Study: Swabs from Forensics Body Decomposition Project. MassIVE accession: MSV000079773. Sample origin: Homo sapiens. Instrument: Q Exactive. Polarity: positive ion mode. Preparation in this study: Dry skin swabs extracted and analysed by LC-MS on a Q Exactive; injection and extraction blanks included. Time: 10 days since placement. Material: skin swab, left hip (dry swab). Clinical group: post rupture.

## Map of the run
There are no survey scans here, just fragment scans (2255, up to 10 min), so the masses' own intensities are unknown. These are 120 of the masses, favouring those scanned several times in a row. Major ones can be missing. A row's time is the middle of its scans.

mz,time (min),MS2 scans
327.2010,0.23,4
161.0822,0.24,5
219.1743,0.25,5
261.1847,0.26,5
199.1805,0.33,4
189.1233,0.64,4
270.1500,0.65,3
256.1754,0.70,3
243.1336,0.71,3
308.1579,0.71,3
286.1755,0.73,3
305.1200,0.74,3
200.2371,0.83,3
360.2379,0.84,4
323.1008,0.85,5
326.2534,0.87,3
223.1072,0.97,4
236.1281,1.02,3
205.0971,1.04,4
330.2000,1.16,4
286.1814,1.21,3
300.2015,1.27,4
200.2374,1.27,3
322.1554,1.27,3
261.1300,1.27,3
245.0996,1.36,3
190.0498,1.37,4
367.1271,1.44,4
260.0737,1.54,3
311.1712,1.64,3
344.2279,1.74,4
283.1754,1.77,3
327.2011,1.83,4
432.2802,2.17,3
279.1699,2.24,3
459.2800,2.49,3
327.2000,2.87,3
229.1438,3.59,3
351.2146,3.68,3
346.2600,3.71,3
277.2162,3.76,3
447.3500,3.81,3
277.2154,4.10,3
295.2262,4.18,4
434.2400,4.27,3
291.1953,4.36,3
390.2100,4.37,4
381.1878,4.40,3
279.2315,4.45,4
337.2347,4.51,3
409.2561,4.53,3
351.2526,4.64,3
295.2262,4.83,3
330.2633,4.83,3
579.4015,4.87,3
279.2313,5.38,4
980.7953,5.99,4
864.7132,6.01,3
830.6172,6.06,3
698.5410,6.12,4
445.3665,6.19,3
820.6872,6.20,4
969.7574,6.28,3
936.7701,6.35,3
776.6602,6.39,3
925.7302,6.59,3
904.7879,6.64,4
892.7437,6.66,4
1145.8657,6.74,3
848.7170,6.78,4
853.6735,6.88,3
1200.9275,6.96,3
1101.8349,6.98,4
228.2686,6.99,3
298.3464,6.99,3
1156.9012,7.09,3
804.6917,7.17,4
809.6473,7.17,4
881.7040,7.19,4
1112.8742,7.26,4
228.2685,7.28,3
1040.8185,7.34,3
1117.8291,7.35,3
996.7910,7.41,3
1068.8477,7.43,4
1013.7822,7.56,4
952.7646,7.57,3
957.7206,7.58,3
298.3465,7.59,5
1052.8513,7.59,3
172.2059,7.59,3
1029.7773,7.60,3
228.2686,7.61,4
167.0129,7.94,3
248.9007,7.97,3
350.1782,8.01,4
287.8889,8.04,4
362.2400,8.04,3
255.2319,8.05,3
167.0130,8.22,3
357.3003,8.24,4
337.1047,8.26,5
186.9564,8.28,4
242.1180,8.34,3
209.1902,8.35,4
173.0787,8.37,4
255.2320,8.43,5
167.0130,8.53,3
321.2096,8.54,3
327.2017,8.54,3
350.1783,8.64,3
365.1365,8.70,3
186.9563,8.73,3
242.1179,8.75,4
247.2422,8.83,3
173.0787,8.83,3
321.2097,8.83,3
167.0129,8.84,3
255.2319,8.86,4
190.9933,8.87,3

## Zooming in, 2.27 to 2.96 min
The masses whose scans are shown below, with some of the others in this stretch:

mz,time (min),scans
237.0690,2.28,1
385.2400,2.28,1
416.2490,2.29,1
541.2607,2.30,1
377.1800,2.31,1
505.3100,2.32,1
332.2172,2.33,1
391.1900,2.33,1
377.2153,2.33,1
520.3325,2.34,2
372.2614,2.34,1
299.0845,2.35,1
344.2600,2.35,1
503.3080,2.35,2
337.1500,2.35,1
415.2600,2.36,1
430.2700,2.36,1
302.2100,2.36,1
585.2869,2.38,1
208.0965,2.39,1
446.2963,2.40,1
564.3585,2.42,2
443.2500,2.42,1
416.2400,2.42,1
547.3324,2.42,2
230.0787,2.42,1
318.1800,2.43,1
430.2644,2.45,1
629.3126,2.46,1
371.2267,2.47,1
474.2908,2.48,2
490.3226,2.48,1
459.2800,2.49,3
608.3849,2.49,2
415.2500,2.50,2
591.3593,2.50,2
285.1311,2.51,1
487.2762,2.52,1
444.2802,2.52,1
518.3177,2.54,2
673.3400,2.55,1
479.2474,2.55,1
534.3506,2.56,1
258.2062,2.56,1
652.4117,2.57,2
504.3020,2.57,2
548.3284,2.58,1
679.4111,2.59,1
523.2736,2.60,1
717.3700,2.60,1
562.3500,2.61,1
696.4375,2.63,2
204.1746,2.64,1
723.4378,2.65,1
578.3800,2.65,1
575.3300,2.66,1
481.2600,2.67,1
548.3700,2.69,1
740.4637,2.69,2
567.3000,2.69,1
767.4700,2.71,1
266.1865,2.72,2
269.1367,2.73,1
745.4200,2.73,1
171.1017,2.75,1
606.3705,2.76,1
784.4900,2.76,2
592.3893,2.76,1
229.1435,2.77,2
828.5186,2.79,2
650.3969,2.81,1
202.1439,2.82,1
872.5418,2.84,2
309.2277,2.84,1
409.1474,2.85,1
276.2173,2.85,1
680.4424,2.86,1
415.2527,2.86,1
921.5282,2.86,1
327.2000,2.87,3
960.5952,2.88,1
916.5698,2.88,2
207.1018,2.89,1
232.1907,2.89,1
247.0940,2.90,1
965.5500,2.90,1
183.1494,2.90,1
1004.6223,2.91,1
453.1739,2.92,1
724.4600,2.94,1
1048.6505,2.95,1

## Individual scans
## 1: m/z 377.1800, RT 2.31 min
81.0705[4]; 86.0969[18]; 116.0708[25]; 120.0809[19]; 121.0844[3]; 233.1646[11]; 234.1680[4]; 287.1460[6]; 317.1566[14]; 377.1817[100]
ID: Small ions: 120.0809 C8H10N+, 116.0708 C5H10NO2+, 86.0969 C5H12N+, 81.0705 C6H9+. Often a marker: 120.0809 (phenylalanine immonium), 86.0969 (leucine or isoleucine immonium); isomers are possible.

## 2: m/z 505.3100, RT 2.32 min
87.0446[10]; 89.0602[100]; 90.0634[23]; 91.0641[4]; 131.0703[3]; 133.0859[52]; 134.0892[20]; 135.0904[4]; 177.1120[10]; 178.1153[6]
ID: [M+H]+ of C22H46O12; best candidate, uncertain: undecaethylene glycol, OCCOCCOCCOCCOCCOCCOCCOCCOCCOCCOCCO. The selected precursor is its M+2 isotope peak. Estimated probability 0.68.

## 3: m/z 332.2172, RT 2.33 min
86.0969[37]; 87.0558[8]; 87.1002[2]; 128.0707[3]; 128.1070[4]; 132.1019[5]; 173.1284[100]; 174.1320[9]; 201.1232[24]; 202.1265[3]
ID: Ion C15H30N3O5+, likely [M+H]+ of C15H29N3O5; structure open. Estimated probability 0.98. Likely class: Carboxylic acids and derivatives.
Annotated peaks: 201.1232 C9H17N2O3+ | 173.1284 C8H17N2O2+ | 132.1019 C6H14NO2+ | 128.1070 C7H14NO+ | 87.0558 C3H7N2O+ | 86.0969 C5H12N+
Candidates for C15H29N3O5 [M+H]+, with the chance of each: Ser-Ile-Ile, CCC(C)C(NC(=O)C(NC(=O)C(N)CO)C(C)CC)C(=O)O, p=16% | Ser-Ile-Leu, CCC(C)C(NC(=O)C(N)CO)C(=O)NC(CC(C)C)C(=O)O, p=10% | Ser-Leu-Leu, CC(C)CC(NC(=O)C(CC(C)C)NC(=O)C(N)CO)C(=O)O, p=4% | Ser-Leu-Ile, CCC(C)C(NC(=O)C(CC(C)C)NC(=O)C(N)CO)C(=O)O, p=4% | other, p=66%

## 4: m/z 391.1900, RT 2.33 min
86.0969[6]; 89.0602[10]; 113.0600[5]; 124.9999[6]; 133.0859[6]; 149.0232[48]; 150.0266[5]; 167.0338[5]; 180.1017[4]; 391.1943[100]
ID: Small ions: 89.0602 C4H9O2+, 86.0969 C5H12N+. Often a marker: 89.0602 (polyethylene glycol unit); isomers are possible.

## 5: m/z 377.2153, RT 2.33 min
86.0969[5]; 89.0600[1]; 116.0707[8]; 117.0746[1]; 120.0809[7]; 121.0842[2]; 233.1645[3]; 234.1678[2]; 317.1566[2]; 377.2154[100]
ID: Small ions: 120.0809 C8H10N+, 116.0707 C5H10NO2+, 89.0600 C4H9O2+, 86.0969 C5H12N+. Often a marker: 120.0809 (phenylalanine immonium), 89.0600 (polyethylene glycol unit), 86.0969 (leucine or isoleucine immonium); isomers are possible.

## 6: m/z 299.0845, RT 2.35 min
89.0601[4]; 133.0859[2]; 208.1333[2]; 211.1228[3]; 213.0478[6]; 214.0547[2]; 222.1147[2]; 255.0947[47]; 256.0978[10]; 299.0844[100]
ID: Losses from the precursor: CO2 to 255.0947. Small ions: 89.0601 C4H9O2+. Ranked ion formulas (unconfirmed): C16H15N2O2S+, score 0.44; C10H16N2NaO7+, score 0.12.

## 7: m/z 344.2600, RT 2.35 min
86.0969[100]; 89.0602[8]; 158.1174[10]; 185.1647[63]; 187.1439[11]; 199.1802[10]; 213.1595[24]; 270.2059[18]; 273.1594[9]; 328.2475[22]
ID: Small ions: 89.0602 C4H9O2+, 86.0969 C5H12N+. Often a marker: 86.0969 (leucine or isoleucine immonium); isomers are possible.

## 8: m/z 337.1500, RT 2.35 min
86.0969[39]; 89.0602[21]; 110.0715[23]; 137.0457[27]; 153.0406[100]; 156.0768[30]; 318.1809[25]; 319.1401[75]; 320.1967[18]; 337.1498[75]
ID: Tentative composition C15H21N4O5+. This spectrum alone may not be enough to confirm it. Estimated probability 0.66.
Annotated peaks: 337.1498 C15H21N4O5+ (precursor) | 319.1401 C15H19N4O4+ (loss of H2O) | 156.0768 C6H10N3O2+ | 153.0406 C5H5N4O2+ | 110.0715 C5H8N3+ | 89.0602 C4H9O2+ | 86.0969 C5H12N+
Candidates for C15H20N4O5 [M+H]+, with the chance of each: Gly-Asn-Phe, NCC(=O)NC(CC(N)=O)C(=O)NC(Cc1ccccc1)C(=O)O, p=17% | Asn-Gly-Phe, NC(=O)CC(N)C(=O)NCC(=O)NC(Cc1ccccc1)C(=O)O, p=4% | other, p=79%

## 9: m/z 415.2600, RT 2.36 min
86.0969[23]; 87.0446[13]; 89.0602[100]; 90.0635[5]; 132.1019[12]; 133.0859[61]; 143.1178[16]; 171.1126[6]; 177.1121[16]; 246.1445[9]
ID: Small ions: 89.0602 C4H9O2+, 87.0446 C4H7O2+, 86.0969 C5H12N+. Often a marker: 89.0602 (polyethylene glycol unit), 86.0969 (leucine or isoleucine immonium); isomers are possible.

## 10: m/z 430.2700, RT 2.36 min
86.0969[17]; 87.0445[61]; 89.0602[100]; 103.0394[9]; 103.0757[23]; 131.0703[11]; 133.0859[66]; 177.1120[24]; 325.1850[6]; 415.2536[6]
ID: Small ions: 103.0394 C4H7O3+, 89.0602 C4H9O2+, 87.0445 C4H7O2+, 86.0969 C5H12N+. Often a marker: 89.0602 (polyethylene glycol unit), 86.0969 (leucine or isoleucine immonium); isomers are possible.

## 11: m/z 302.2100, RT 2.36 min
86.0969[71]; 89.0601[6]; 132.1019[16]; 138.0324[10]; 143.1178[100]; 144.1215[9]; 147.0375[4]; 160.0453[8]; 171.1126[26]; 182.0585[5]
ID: Small ions: 89.0601 C4H9O2+, 86.0969 C5H12N+. Often a marker: 86.0969 (leucine or isoleucine immonium); isomers are possible.

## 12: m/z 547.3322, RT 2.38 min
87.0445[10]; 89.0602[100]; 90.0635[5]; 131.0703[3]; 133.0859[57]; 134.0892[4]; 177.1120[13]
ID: Likely dodecaethylene glycol, OCCOCCOCCOCCOCCOCCOCCOCCOCCOCCOCCOCCO (C24H50O13, [M+H]+). Estimated probability 0.84. Likely class: Organooxygen compounds.
Annotated peaks: 177.1120 C8H17O4+ | 89.0602 C4H9O2+ | 87.0445 C4H7O2+
Candidates for C24H50O13 [M+H]+, with the chance of each: dodecaethylene glycol, OCCOCCOCCOCCOCCOCCOCCOCCOCCOCCOCCOCCO, p=84% | other, p=16%

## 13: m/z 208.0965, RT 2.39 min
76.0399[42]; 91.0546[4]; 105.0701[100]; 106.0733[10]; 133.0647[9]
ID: C11H13NO3, seen as [M+H]+. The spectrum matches Phenylpropionylglycine, O=C(CCc1ccccc1)NCC(=O)O (MSI level 2). A positional isomer or stereoisomer could give the same spectrum. (Carboxylic acids and derivatives).
Annotated peaks: 133.0647 C9H9O+ (loss of C2H5NO2) | 105.0701 C8H9+ | 91.0546 C7H7+ benzyl/tropylium | 76.0399 C2H6NO2+

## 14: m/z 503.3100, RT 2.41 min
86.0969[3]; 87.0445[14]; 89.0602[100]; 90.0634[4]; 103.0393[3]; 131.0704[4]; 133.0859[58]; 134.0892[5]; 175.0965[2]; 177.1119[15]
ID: Small ions: 89.0602 C4H9O2+, 87.0445 C4H7O2+. Often a marker: 89.0602 (polyethylene glycol unit); isomers are possible. Ranked ion formulas (unconfirmed): C28H43N2O6+, score 0.35.

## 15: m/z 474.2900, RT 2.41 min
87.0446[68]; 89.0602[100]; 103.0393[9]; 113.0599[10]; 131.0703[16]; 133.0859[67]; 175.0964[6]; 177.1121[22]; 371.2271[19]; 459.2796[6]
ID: Ion C20H44NO11+, likely [M+NH4]+ of C20H40O11; structure open. Estimated probability 0.87.
Annotated peaks: 371.2271 C16H35O9+ | 177.1121 C8H17O4+ | 175.0964 C8H15O4+ | 131.0703 C6H11O3+ | 113.0599 C6H9O2+ | 103.0393 C4H7O3+ | 89.0602 C4H9O2+ | 87.0446 C4H7O2+
Candidates for C20H40O11 [M+NH4]+, with the chance of each: O=C(O)CCCOCCOCCOCCOCCOCCOCCOCCOCCO (in silico), p=7% | COC(=O)CCOCCOCCOCCOCCOCCOCCOCCOCCO, p=6% | other, p=87%

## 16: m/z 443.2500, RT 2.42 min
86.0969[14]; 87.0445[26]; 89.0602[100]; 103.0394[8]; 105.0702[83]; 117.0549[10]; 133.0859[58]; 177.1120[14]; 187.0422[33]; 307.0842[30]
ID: Small ions: 117.0549 C5H9O3+, 105.0702 C8H9+, 103.0394 C4H7O3+, 89.0602 C4H9O2+, 87.0445 C4H7O2+, 86.0969 C5H12N+. Often a marker: 89.0602 (polyethylene glycol unit); isomers are possible.

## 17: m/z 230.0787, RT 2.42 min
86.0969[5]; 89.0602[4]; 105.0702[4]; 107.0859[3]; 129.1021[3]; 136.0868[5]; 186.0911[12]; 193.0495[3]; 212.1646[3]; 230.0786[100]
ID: Elutes with scan 13, and together they fit one molecule, C11H13NO3, as [M+H]+ there and [M+Na]+ here. The ion is then C11H13NNaO3+.

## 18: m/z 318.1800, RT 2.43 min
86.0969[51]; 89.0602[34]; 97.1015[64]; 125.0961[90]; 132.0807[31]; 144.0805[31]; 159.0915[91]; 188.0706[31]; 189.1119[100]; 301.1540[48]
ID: Ion C17H24N3O3+, likely [M+H]+ of C17H23N3O3; structure open. Estimated probability 0.80. Likely class: Carboxylic acids and derivatives.
Annotated peaks: 301.1540 C17H21N2O3+ (loss of NH3) | 188.0706 C11H10NO2+ | 159.0915 C10H11N2+ | 144.0805 C10H10N+ | 132.0807 C9H10N+ | 125.0961 C8H13O+ | 97.1015 C7H13+ | 86.0969 C5H12N+
Candidates for C17H23N3O3 [M+H]+, with the chance of each: tryptophylisoleucine, CCC(C)C(NC(=O)C(N)Cc1c[nH]c2ccccc12)C(=O)O, p=22% | CC(C)CC(NC(=O)C(N)Cc1c[nH]c2ccccc12)C(=O)O, p=14% | H-ile-trp-oh, CCC(C)C(N)C(=O)NC(Cc1c[nH]c2ccccc12)C(=O)O, p=5% | other, p=59%

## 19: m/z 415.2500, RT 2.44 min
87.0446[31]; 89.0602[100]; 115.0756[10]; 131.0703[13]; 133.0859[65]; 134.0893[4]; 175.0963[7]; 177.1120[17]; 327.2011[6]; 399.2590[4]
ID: Likely Nonaethylene glycol, OCCOCCOCCOCCOCCOCCOCCOCCOCCO (C18H38O10, [M+H]+). Estimated probability 0.76. Likely class: Organooxygen compounds.
Annotated peaks: 327.2011 C14H31O8+ (loss of C4H8O2) | 177.1120 C8H17O4+ | 175.0963 C8H15O4+ | 131.0703 C6H11O3+ | 115.0756 C6H11O2+ | 89.0602 C4H9O2+ | 87.0446 C4H7O2+
Candidates for C18H38O10 [M+H]+, with the chance of each: Nonaethylene glycol, OCCOCCOCCOCCOCCOCCOCCOCCOCCO, p=76% | other, p=24%

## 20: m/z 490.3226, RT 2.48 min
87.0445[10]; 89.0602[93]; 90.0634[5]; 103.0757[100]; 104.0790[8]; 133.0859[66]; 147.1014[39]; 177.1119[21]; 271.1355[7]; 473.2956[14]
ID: Likely COCCOCCOCCOCCOCCOCCOCCOCCOCCOCCO (C21H44O11, [M+NH4]+). Estimated probability 0.75. Likely class: Organooxygen compounds.
Annotated peaks: 473.2956 C21H45O11+ (loss of NH3) | 177.1119 C8H17O4+ | 147.1014 C7H15O3+ | 103.0757 C5H11O2+ | 89.0602 C4H9O2+ | 87.0445 C4H7O2+
Candidates for C21H44O11 [M+NH4]+, with the chance of each: COCCOCCOCCOCCOCCOCCOCCOCCOCCOCCO, p=75% | other, p=25%

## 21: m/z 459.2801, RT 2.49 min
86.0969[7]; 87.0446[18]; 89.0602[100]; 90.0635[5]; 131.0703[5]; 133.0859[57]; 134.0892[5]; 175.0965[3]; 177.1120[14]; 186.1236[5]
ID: Likely decaethylene glycol, OCCOCCOCCOCCOCCOCCOCCOCCOCCOCCO (C20H42O11, [M+H]+). Estimated probability 0.90. Likely class: Organooxygen compounds.
Annotated peaks: 177.1120 C8H17O4+ | 131.0703 C6H11O3+ | 89.0602 C4H9O2+ | 87.0446 C4H7O2+
Candidates for C20H42O11 [M+H]+, with the chance of each: decaethylene glycol, OCCOCCOCCOCCOCCOCCOCCOCCOCCOCCO, p=90% | other, p=10%

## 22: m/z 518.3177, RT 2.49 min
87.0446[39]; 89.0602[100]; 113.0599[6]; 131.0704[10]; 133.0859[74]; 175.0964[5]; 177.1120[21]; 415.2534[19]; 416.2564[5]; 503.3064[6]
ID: Ion C22H48NO12+, likely [M+NH4]+ of C22H44O12; structure open. Estimated probability 0.85.
Annotated peaks: 415.2534 C18H39O10+ | 177.1120 C8H17O4+ | 175.0964 C8H15O4+ | 131.0704 C6H11O3+ | 113.0599 C6H9O2+ | 89.0602 C4H9O2+ | 87.0446 C4H7O2+
Candidates, with the chance of each: COC(=O)CCOCCOCCOCCOCCOCCOCCOCCOCCOCCO as [M+NH4]+, p=23% | NOCCOCCOCCOCCOCCOCCOCCOCCOCCOCCOCCO as [M+H]+, p=22% | other, p=55%

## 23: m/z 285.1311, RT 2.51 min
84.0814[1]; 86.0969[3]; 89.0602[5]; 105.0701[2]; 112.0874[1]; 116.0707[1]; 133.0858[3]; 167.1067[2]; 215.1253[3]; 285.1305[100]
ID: Small ions: 116.0707 C5H10NO2+, 105.0701 C8H9+, 89.0602 C4H9O2+, 86.0969 C5H12N+, 84.0814 C5H10N+. Often a marker: 89.0602 (polyethylene glycol unit), 86.0969 (leucine or isoleucine immonium), 84.0814 (lysine or pipecolate immonium); isomers are possible.

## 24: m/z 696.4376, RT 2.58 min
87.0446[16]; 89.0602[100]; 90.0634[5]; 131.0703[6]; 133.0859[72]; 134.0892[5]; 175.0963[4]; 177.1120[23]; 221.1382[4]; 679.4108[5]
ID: Likely HO-PEG15-OH, OCCOCCOCCOCCOCCOCCOCCOCCOCCOCCOCCOCCOCCOCCOCCO (C30H62O16, [M+NH4]+). Estimated probability 0.89. Likely class: Organooxygen compounds.
Annotated peaks: 679.4108 C30H63O16+ (loss of NH3) | 177.1120 C8H17O4+ | 131.0703 C6H11O3+ | 89.0602 C4H9O2+ | 87.0446 C4H7O2+
Candidates for C30H62O16 [M+NH4]+, with the chance of each: HO-PEG15-OH, OCCOCCOCCOCCOCCOCCOCCOCCOCCOCCOCCOCCOCCOCCOCCO, p=89% | other, p=11%

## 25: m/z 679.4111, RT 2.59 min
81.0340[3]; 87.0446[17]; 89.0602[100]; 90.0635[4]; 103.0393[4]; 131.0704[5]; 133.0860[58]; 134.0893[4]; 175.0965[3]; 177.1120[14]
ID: Comes out with scan 24, and together they fit one molecule, C30H62O16, as [M+NH4]+ there and [M+H]+ here. Likely HO-PEG15-OH, OCCOCCOCCOCCOCCOCCOCCOCCOCCOCCOCCOCCOCCOCCOCCO (C30H62O16, [M+H]+). Estimated probability 0.86. Likely class: Organooxygen compounds.
Annotated peaks: 177.1120 C8H17O4+ | 131.0704 C6H11O3+ | 103.0393 C4H7O3+ | 89.0602 C4H9O2+ | 87.0446 C4H7O2+
Candidates for C30H62O16 [M+H]+, with the chance of each: HO-PEG15-OH, OCCOCCOCCOCCOCCOCCOCCOCCOCCOCCOCCOCCOCCOCCOCCO, p=86% | other, p=14%

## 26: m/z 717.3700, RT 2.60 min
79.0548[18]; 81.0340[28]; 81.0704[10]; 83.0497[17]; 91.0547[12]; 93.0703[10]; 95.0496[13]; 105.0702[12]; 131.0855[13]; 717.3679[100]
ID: Appears at about the same time as scan 24, and together they fit one molecule, C30H62O16, as [M+NH4]+ there and [M+K]+ here. Going by this scan only: Small ions: 131.0855 C10H11+, 105.0702 C8H9+, 95.0496 C6H7O+, 93.0703 C7H9+, 91.0547 C7H7+, 83.0497 C5H7O+, 81.0704 C6H9+, 81.0340 C5H5O+, 79.0548 C6H7+. Often a marker: 91.0547 (benzyl or tropylium); isomers are possible. Ranked ion formulas (unconfirmed): C35H57O15+, score 0.37.

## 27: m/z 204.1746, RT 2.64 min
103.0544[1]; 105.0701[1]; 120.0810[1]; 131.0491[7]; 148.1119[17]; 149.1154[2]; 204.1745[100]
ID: Tentative composition C14H22N+. Estimated probability 0.89.
Annotated peaks: 204.1745 C14H22N+ (precursor) | 148.1119 C10H14N+ (loss of C4H8) | 120.0810 C8H10N+ (loss of C6H12) | 105.0701 C8H9+ (loss of C6H13N)

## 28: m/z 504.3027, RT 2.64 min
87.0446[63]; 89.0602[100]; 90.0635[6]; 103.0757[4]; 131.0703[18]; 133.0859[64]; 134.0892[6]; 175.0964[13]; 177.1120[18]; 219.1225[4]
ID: Ion C21H46NO12+, likely [M+NH4]+ of C21H42O12; structure open. Estimated probability 0.90.
Annotated peaks: 219.1225 C10H19O5+ | 177.1120 C8H17O4+ | 175.0964 C8H15O4+ | 131.0703 C6H11O3+ | 103.0757 C5H11O2+ | 89.0602 C4H9O2+ | 87.0446 C4H7O2+
Candidates for C21H42O12 [M+NH4]+, with the chance of each: O=C(O)CCOCCOCCOCCOCCOCCOCCOCCOCCOCCO, p=13% | COC(=O)COCCOCCOCCOCCOCCOCCOCCOCCOCCO, p=12% | other, p=75%

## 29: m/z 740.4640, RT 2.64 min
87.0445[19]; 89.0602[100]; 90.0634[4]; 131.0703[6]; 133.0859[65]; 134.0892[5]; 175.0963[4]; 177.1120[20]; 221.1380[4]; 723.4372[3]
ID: Likely HO-PEG16-OH, OCCOCCOCCOCCOCCOCCOCCOCCOCCOCCOCCOCCOCCOCCOCCOCCO (C32H66O17, [M+NH4]+). Estimated probability 0.84. Likely class: Organooxygen compounds.
Annotated peaks: 177.1120 C8H17O4+ | 131.0703 C6H11O3+ | 89.0602 C4H9O2+ | 87.0445 C4H7O2+
Candidates for C32H66O17 [M+NH4]+, with the chance of each: HO-PEG16-OH, OCCOCCOCCOCCOCCOCCOCCOCCOCCOCCOCCOCCOCCOCCOCCOCCO, p=84% | other, p=16%

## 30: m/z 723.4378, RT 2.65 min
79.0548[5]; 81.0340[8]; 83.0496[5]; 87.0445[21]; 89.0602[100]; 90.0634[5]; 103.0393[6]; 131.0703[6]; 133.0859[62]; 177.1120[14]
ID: Appears at about the same time as scan 29, and the two masses fit one molecule, C32H66O17, as [M+NH4]+ there and [M+H]+ here. Likely HO-PEG16-OH, OCCOCCOCCOCCOCCOCCOCCOCCOCCOCCOCCOCCOCCOCCOCCOCCO (C32H66O17, [M+H]+). Estimated probability 0.84. Likely class: Organooxygen compounds. A better scan would help confirm this.
Annotated peaks: 177.1120 C8H17O4+ | 131.0703 C6H11O3+ | 103.0393 C4H7O3+ | 89.0602 C4H9O2+ | 87.0445 C4H7O2+ | 83.0496 C5H7O+ | 81.0340 C5H5O+ | 79.0548 C6H7+
Candidates for C32H66O17 [M+H]+, with the chance of each: HO-PEG16-OH, OCCOCCOCCOCCOCCOCCOCCOCCOCCOCCOCCOCCOCCOCCOCCOCCO, p=84% | other, p=16%

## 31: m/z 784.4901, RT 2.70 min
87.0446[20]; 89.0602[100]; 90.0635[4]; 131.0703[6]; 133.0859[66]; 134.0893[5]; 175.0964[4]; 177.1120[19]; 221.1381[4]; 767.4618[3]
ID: Likely HO-PEG17-OH, OCCOCCOCCOCCOCCOCCOCCOCCOCCOCCOCCOCCOCCOCCOCCOCCOCCO (C34H70O18, [M+NH4]+). Estimated probability 0.87. Likely class: Organooxygen compounds.
Annotated peaks: 177.1120 C8H17O4+ | 131.0703 C6H11O3+ | 89.0602 C4H9O2+ | 87.0446 C4H7O2+
Candidates for C34H70O18 [M+NH4]+, with the chance of each: HO-PEG17-OH, OCCOCCOCCOCCOCCOCCOCCOCCOCCOCCOCCOCCOCCOCCOCCOCCOCCO, p=87% | other, p=13%

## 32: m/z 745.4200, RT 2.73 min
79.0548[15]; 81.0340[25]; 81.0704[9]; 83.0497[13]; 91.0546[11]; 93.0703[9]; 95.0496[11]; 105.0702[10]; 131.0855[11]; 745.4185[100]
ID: Elutes with scan 29, and the two masses fit one molecule, C32H66O17, as [M+NH4]+ there and [M+Na]+ here. From this scan alone: Small ions: 131.0855 C10H11+, 105.0702 C8H9+, 95.0496 C6H7O+, 93.0703 C7H9+, 91.0546 C7H7+, 83.0497 C5H7O+, 81.0704 C6H9+, 81.0340 C5H5O+, 79.0548 C6H7+. Often a marker: 91.0546 (benzyl or tropylium); isomers are possible. Ranked ion formulas (unconfirmed): C34H65O17+, score 0.44.

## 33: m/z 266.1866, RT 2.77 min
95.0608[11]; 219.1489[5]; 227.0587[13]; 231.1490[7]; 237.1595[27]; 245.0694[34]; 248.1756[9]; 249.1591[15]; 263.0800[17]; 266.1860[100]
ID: Small ions: 95.0608 C5H7N2+.

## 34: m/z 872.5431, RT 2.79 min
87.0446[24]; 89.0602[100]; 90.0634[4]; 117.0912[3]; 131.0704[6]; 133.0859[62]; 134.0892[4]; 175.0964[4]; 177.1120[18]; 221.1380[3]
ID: Likely OCCOCCOCCOCCOCCOCCOCCOCCOCCOCCOCCOCCOCCOCCOCCOCCOCCOCCOCCO (C38H78O20, [M+NH4]+). Estimated probability 0.73. Likely class: Organooxygen compounds.
Annotated peaks: 177.1120 C8H17O4+ | 175.0964 C8H15O4+ | 131.0704 C6H11O3+ | 89.0602 C4H9O2+ | 87.0446 C4H7O2+
Candidates for C38H78O20 [M+NH4]+, with the chance of each: OCCOCCOCCOCCOCCOCCOCCOCCOCCOCCOCCOCCOCCOCCOCCOCCOCCOCCOCCO, p=73% | other, p=27%

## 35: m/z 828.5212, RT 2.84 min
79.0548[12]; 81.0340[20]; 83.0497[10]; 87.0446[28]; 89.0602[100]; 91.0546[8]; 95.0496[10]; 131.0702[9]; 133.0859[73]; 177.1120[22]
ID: [M+NH4]+ of C36H74O19; best candidate, uncertain: OCCOCCOCCOCCOCCOCCOCCOCCOCCOCCOCCOCCOCCOCCOCCOCCOCCOCCO. Estimated probability 0.65. Likely class: Organooxygen compounds.
Annotated peaks: 177.1120 C8H17O4+ | 131.0702 C6H11O3+ | 95.0496 C6H7O+ | 91.0546 C7H7+ | 89.0602 C4H9O2+ | 87.0446 C4H7O2+ | 83.0497 C5H7O+ | 81.0340 C5H5O+ | 79.0548 C6H7+
Candidates for C36H74O19 [M+NH4]+, with the chance of each: OCCOCCOCCOCCOCCOCCOCCOCCOCCOCCOCCOCCOCCOCCOCCOCCOCCOCCO, p=65% | other, p=35%

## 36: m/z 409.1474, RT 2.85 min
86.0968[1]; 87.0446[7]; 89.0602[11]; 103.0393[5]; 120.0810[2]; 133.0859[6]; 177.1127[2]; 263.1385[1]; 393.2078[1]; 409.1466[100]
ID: Small ions: 120.0810 C8H10N+, 103.0393 C4H7O3+, 89.0602 C4H9O2+, 87.0446 C4H7O2+, 86.0968 C5H12N+. Often a marker: 120.0810 (phenylalanine immonium), 89.0602 (polyethylene glycol unit); isomers are possible.

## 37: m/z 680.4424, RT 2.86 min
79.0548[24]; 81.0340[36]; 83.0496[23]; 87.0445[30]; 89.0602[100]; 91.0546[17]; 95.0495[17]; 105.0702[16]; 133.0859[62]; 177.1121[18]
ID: Small ions: 105.0702 C8H9+, 95.0495 C6H7O+, 91.0546 C7H7+, 89.0602 C4H9O2+, 87.0445 C4H7O2+, 83.0496 C5H7O+, 81.0340 C5H5O+, 79.0548 C6H7+. Often a marker: 91.0546 (benzyl or tropylium), 89.0602 (polyethylene glycol unit); isomers are possible.

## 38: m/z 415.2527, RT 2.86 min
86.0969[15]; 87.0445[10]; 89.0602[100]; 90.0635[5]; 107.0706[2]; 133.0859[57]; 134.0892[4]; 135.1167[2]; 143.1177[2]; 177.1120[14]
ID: Small ions: 89.0602 C4H9O2+, 87.0445 C4H7O2+, 86.0969 C5H12N+. Often a marker: 89.0602 (polyethylene glycol unit); isomers are possible.

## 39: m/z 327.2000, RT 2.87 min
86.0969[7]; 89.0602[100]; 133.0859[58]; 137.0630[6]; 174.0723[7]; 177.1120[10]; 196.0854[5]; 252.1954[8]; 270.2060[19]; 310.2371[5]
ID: [M+H]+ of C14H30O8; best candidate, uncertain: heptaethylene glycol, OCCOCCOCCOCCOCCOCCOCCO. A better scan would help confirm this. Estimated probability 0.52.
Annotated peaks: 177.1120 C8H17O4+ | 89.0602 C4H9O2+
Candidates for C14H30O8 [M+H]+, with the chance of each: heptaethylene glycol, OCCOCCOCCOCCOCCOCCOCCO, p=52% | other, p=48%

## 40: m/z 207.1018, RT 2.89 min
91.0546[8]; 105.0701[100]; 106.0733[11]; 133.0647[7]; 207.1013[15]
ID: Ion C12H15O3+, likely [M+H]+ of C12H14O3; structure open. Estimated probability 0.71.
Annotated peaks: 207.1013 C12H15O3+ (precursor) | 133.0647 C9H9O+ (loss of C3H6O2) | 105.0701 C8H9+ | 91.0546 C7H7+
Candidates for C12H14O3 [M+H]+, with the chance of each: ethyl 3-oxo-2-phenylbutanoate, CCOC(=O)C(C(C)=O)c1ccccc1, p=12% | other, p=88%

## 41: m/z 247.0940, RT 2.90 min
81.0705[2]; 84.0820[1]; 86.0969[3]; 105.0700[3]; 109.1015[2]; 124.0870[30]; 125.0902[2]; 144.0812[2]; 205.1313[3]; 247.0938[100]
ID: Small ions: 144.0812 C10H10N+, 109.1015 C8H13+, 105.0700 C8H9+, 86.0969 C5H12N+, 81.0705 C6H9+.

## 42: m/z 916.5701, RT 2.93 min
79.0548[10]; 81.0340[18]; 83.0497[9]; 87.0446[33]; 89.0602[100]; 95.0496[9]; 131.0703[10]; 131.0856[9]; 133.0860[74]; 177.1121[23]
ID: Likely OCCOCCOCCOCCOCCOCCOCCOCCOCCOCCOCCOCCOCCOCCOCCOCCOCCOCCOCCOCCO (C40H82O21, [M+NH4]+). Estimated probability 0.73. Likely class: Organooxygen compounds.
Annotated peaks: 177.1121 C8H17O4+ | 131.0856 C10H11+ | 131.0703 C6H11O3+ | 95.0496 C6H7O+ | 89.0602 C4H9O2+ | 87.0446 C4H7O2+ | 83.0497 C5H7O+ | 81.0340 C5H5O+ | 79.0548 C6H7+
Candidates for C40H82O21 [M+NH4]+, with the chance of each: OCCOCCOCCOCCOCCOCCOCCOCCOCCOCCOCCOCCOCCOCCOCCOCCOCCOCCOCCOCCO, p=73% | other, p=27%

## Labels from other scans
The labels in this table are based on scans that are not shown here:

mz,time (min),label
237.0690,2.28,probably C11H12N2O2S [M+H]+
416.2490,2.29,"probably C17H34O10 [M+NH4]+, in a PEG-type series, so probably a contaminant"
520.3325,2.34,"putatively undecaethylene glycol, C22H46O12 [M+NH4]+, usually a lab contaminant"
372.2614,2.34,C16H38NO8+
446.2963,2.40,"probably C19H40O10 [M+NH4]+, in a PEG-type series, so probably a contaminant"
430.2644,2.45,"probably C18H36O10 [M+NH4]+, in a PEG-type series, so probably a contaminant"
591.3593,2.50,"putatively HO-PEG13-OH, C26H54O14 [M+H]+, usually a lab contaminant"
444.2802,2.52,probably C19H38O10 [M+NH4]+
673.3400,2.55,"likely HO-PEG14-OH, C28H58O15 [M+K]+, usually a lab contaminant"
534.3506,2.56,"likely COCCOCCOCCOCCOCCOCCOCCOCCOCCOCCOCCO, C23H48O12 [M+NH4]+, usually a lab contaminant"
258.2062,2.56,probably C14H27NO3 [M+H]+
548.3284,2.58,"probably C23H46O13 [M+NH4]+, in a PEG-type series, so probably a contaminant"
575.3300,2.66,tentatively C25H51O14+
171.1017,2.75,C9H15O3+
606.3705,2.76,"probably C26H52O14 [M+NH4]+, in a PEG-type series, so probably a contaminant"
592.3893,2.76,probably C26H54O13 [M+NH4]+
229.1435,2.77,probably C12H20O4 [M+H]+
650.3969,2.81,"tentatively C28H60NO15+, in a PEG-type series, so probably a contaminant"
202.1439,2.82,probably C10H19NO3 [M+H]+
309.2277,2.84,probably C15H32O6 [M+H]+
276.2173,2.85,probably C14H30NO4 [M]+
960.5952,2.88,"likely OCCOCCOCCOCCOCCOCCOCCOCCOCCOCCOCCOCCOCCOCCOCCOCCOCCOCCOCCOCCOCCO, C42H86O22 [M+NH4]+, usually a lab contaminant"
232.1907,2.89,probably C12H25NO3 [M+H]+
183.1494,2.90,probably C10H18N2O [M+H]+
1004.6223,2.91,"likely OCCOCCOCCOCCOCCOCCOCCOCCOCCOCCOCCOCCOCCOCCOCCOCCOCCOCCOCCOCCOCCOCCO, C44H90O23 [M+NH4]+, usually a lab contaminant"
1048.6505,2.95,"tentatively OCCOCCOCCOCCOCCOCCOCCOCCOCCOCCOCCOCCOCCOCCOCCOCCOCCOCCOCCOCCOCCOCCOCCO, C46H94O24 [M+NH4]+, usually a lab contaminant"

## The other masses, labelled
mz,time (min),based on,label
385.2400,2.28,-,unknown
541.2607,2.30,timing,"probably [M+K]+ of the molecule that gives 520.3325 (putatively undecaethylene glycol), usually a lab contaminant"
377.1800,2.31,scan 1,unknown
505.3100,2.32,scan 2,perhaps an isotope peak of C22H47O12+
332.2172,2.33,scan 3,probably C15H29N3O5 [M+H]+
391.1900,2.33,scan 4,unknown
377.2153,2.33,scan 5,unknown
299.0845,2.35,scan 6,unknown
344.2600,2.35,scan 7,unknown
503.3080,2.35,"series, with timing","probably [M+H]+ of the molecule that gives 520.3325 (putatively undecaethylene glycol), usually a lab contaminant"
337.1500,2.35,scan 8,tentatively C15H21N4O5+
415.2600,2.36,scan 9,unknown
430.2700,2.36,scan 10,unknown
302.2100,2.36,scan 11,unknown
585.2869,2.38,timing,"probably [M+K]+ of the molecule that gives 547.3324 (likely dodecaethylene glycol), usually a lab contaminant"
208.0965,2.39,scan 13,"putatively Phenylpropionylglycine, C11H13NO3 [M+H]+"
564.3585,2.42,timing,"probably [M+NH4]+ of the molecule that gives 547.3324 (likely dodecaethylene glycol), usually a lab contaminant"
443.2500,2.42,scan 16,unknown
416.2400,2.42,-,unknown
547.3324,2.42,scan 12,"likely dodecaethylene glycol, C24H50O13 [M+H]+, usually a lab contaminant"
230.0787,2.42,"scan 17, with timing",probably [M+Na]+ of the molecule that gives 208.0965 (putatively Phenylpropionylglycine)
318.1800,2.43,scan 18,probably C17H23N3O3 [M+H]+
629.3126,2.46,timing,"probably [M+K]+ of the molecule that gives 591.3593 (putatively HO-PEG13-OH), usually a lab contaminant"
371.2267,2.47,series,"probably a PEG-type polymer or detergent, one of a series with steps of C2H4O"
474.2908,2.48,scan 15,"probably C20H40O11 [M+NH4]+, in a PEG-type series, so probably a contaminant"
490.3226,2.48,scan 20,"likely COCCOCCOCCOCCOCCOCCOCCOCCOCCOCCO, C21H44O11 [M+NH4]+, usually a lab contaminant"
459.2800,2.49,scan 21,"likely decaethylene glycol, C20H42O11 [M+H]+, usually a lab contaminant"
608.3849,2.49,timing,"probably [M+NH4]+ of the molecule that gives 591.3593 (putatively HO-PEG13-OH), usually a lab contaminant"
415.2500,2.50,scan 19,"likely Nonaethylene glycol, C18H38O10 [M+H]+, usually a lab contaminant"
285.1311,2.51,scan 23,unknown
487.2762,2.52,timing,"probably [M+H]+ of the molecule that gives 504.3020 (C21H42O12), in a PEG-type series, so probably a contaminant"
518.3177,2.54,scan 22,"probably C22H44O12 [M+NH4]+, in a PEG-type series, so probably a contaminant"
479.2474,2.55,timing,"probably [M+Na]+ of the molecule that gives 474.2908 (C20H40O11), in a PEG-type series, so probably a contaminant"
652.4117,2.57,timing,"probably [M+NH4]+ of the molecule that gives 673.3400 (likely HO-PEG14-OH), usually a lab contaminant"
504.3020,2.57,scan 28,"probably C21H42O12 [M+NH4]+, in a PEG-type series, so probably a contaminant"
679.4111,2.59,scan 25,"likely HO-PEG15-OH, C30H62O16 [M+H]+, usually a lab contaminant"
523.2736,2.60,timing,"probably [M+Na]+ of the molecule that gives 518.3177 (C22H44O12), in a PEG-type series, so probably a contaminant"
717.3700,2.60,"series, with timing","probably [M+K]+ of the molecule that gives 679.4111 (likely HO-PEG15-OH), usually a lab contaminant"
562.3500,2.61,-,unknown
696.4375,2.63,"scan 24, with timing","probably [M+NH4]+ of the molecule that gives 679.4111 (likely HO-PEG15-OH), usually a lab contaminant"
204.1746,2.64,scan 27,tentatively C14H22N+
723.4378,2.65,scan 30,"likely HO-PEG16-OH, C32H66O17 [M+H]+, usually a lab contaminant"
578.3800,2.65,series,"probably a PEG-type polymer or detergent, one of a series with steps of C2H4O"
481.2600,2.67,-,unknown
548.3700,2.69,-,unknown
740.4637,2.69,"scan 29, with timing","probably [M+NH4]+ of the molecule that gives 723.4378 (likely HO-PEG16-OH), usually a lab contaminant"
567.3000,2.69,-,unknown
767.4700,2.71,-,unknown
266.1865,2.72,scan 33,unknown
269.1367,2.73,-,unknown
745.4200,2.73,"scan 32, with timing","probably [M+Na]+ of the molecule that gives 723.4378 (likely HO-PEG16-OH), usually a lab contaminant"
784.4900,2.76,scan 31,"likely HO-PEG17-OH, C34H70O18 [M+NH4]+, usually a lab contaminant"
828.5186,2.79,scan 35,"tentatively OCCOCCOCCOCCOCCOCCOCCOCCOCCOCCOCCOCCOCCOCCOCCOCCOCCOCCO, C36H74O19 [M+NH4]+, usually a lab contaminant"
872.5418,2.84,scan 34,"likely OCCOCCOCCOCCOCCOCCOCCOCCOCCOCCOCCOCCOCCOCCOCCOCCOCCOCCOCCO, C38H78O20 [M+NH4]+, usually a lab contaminant"
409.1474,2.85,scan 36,unknown
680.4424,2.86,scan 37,unknown
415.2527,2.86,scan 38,unknown
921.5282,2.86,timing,"probably [M+Na]+ of the molecule that gives 916.5698 (C40H82O21), usually a lab contaminant"
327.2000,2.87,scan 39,"tentatively heptaethylene glycol, C14H30O8 [M+H]+, usually a lab contaminant"
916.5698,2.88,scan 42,"likely OCCOCCOCCOCCOCCOCCOCCOCCOCCOCCOCCOCCOCCOCCOCCOCCOCCOCCOCCOCCO, C40H82O21 [M+NH4]+, usually a lab contaminant"
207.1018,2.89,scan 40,probably C12H14O3 [M+H]+
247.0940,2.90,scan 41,unknown
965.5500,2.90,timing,"probably [M+Na]+ of the molecule that gives 960.5952 (C42H86O22), usually a lab contaminant"
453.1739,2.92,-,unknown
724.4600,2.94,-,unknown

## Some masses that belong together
- At 2.34 min, 3 masses probably come from one molecule, putatively undecaethylene glycol (C22H46O12), usually a lab contaminant: 520.3325 [M+NH4]+, 503.3080 [M+H]+ and 541.2607 [M+K]+.
- At 2.39 min, 2 masses probably come from one molecule, putatively Phenylpropionylglycine (C11H13NO3): 208.0965 [M+H]+ and 230.0787 [M+Na]+.
- At 2.42 min, 3 masses probably come from one molecule, likely dodecaethylene glycol (C24H50O13), usually a lab contaminant: 547.3324 [M+H]+, 564.3585 [M+NH4]+ and 585.2869 [M+K]+.
- At 2.48 min, 2 masses probably come from one molecule, C20H40O11, in a PEG-type series, so probably a contaminant: 474.2908 [M+NH4]+ and 479.2474 [M+Na]+.
- At 2.50 min, 3 masses probably come from one molecule, putatively HO-PEG13-OH (C26H54O14), usually a lab contaminant: 591.3593 [M+H]+, 608.3849 [M+NH4]+ and 629.3126 [M+K]+.
- At 2.54 min, 2 masses probably come from one molecule, C22H44O12, in a PEG-type series, so probably a contaminant: 518.3177 [M+NH4]+ and 523.2736 [M+Na]+.
- At 2.55 min, 2 masses probably come from one molecule, likely HO-PEG14-OH (C28H58O15), usually a lab contaminant: 673.3400 [M+K]+ and 652.4117 [M+NH4]+.
- At 2.57 min, 2 masses probably come from one molecule, C21H42O12, in a PEG-type series, so probably a contaminant: 504.3020 [M+NH4]+ and 487.2762 [M+H]+.
- At 2.59 min, 3 masses probably come from one molecule, likely HO-PEG15-OH (C30H62O16), usually a lab contaminant: 679.4111 [M+H]+, 696.4375 [M+NH4]+ and 717.3700 [M+K]+.
- At 2.65 min, 3 masses probably come from one molecule, likely HO-PEG16-OH (C32H66O17), usually a lab contaminant: 723.4378 [M+H]+, 745.4200 [M+Na]+ and 740.4637 [M+NH4]+.
- At 2.88 min, 2 masses probably come from one molecule, likely OCCOCCOCCOCCOCCOCCOCCOCCOCCOCCOCCOCCOCCOCCOCCOCCOCCOCCOCCOCCOCCO (C42H86O22), usually a lab contaminant: 960.5952 [M+NH4]+ and 965.5500 [M+Na]+.
- At 2.88 min, 2 masses probably come from one molecule, likely OCCOCCOCCOCCOCCOCCOCCOCCOCCOCCOCCOCCOCCOCCOCCOCCOCCOCCOCCOCCO (C40H82O21), usually a lab contaminant: 916.5698 [M+NH4]+ and 921.5282 [M+Na]+.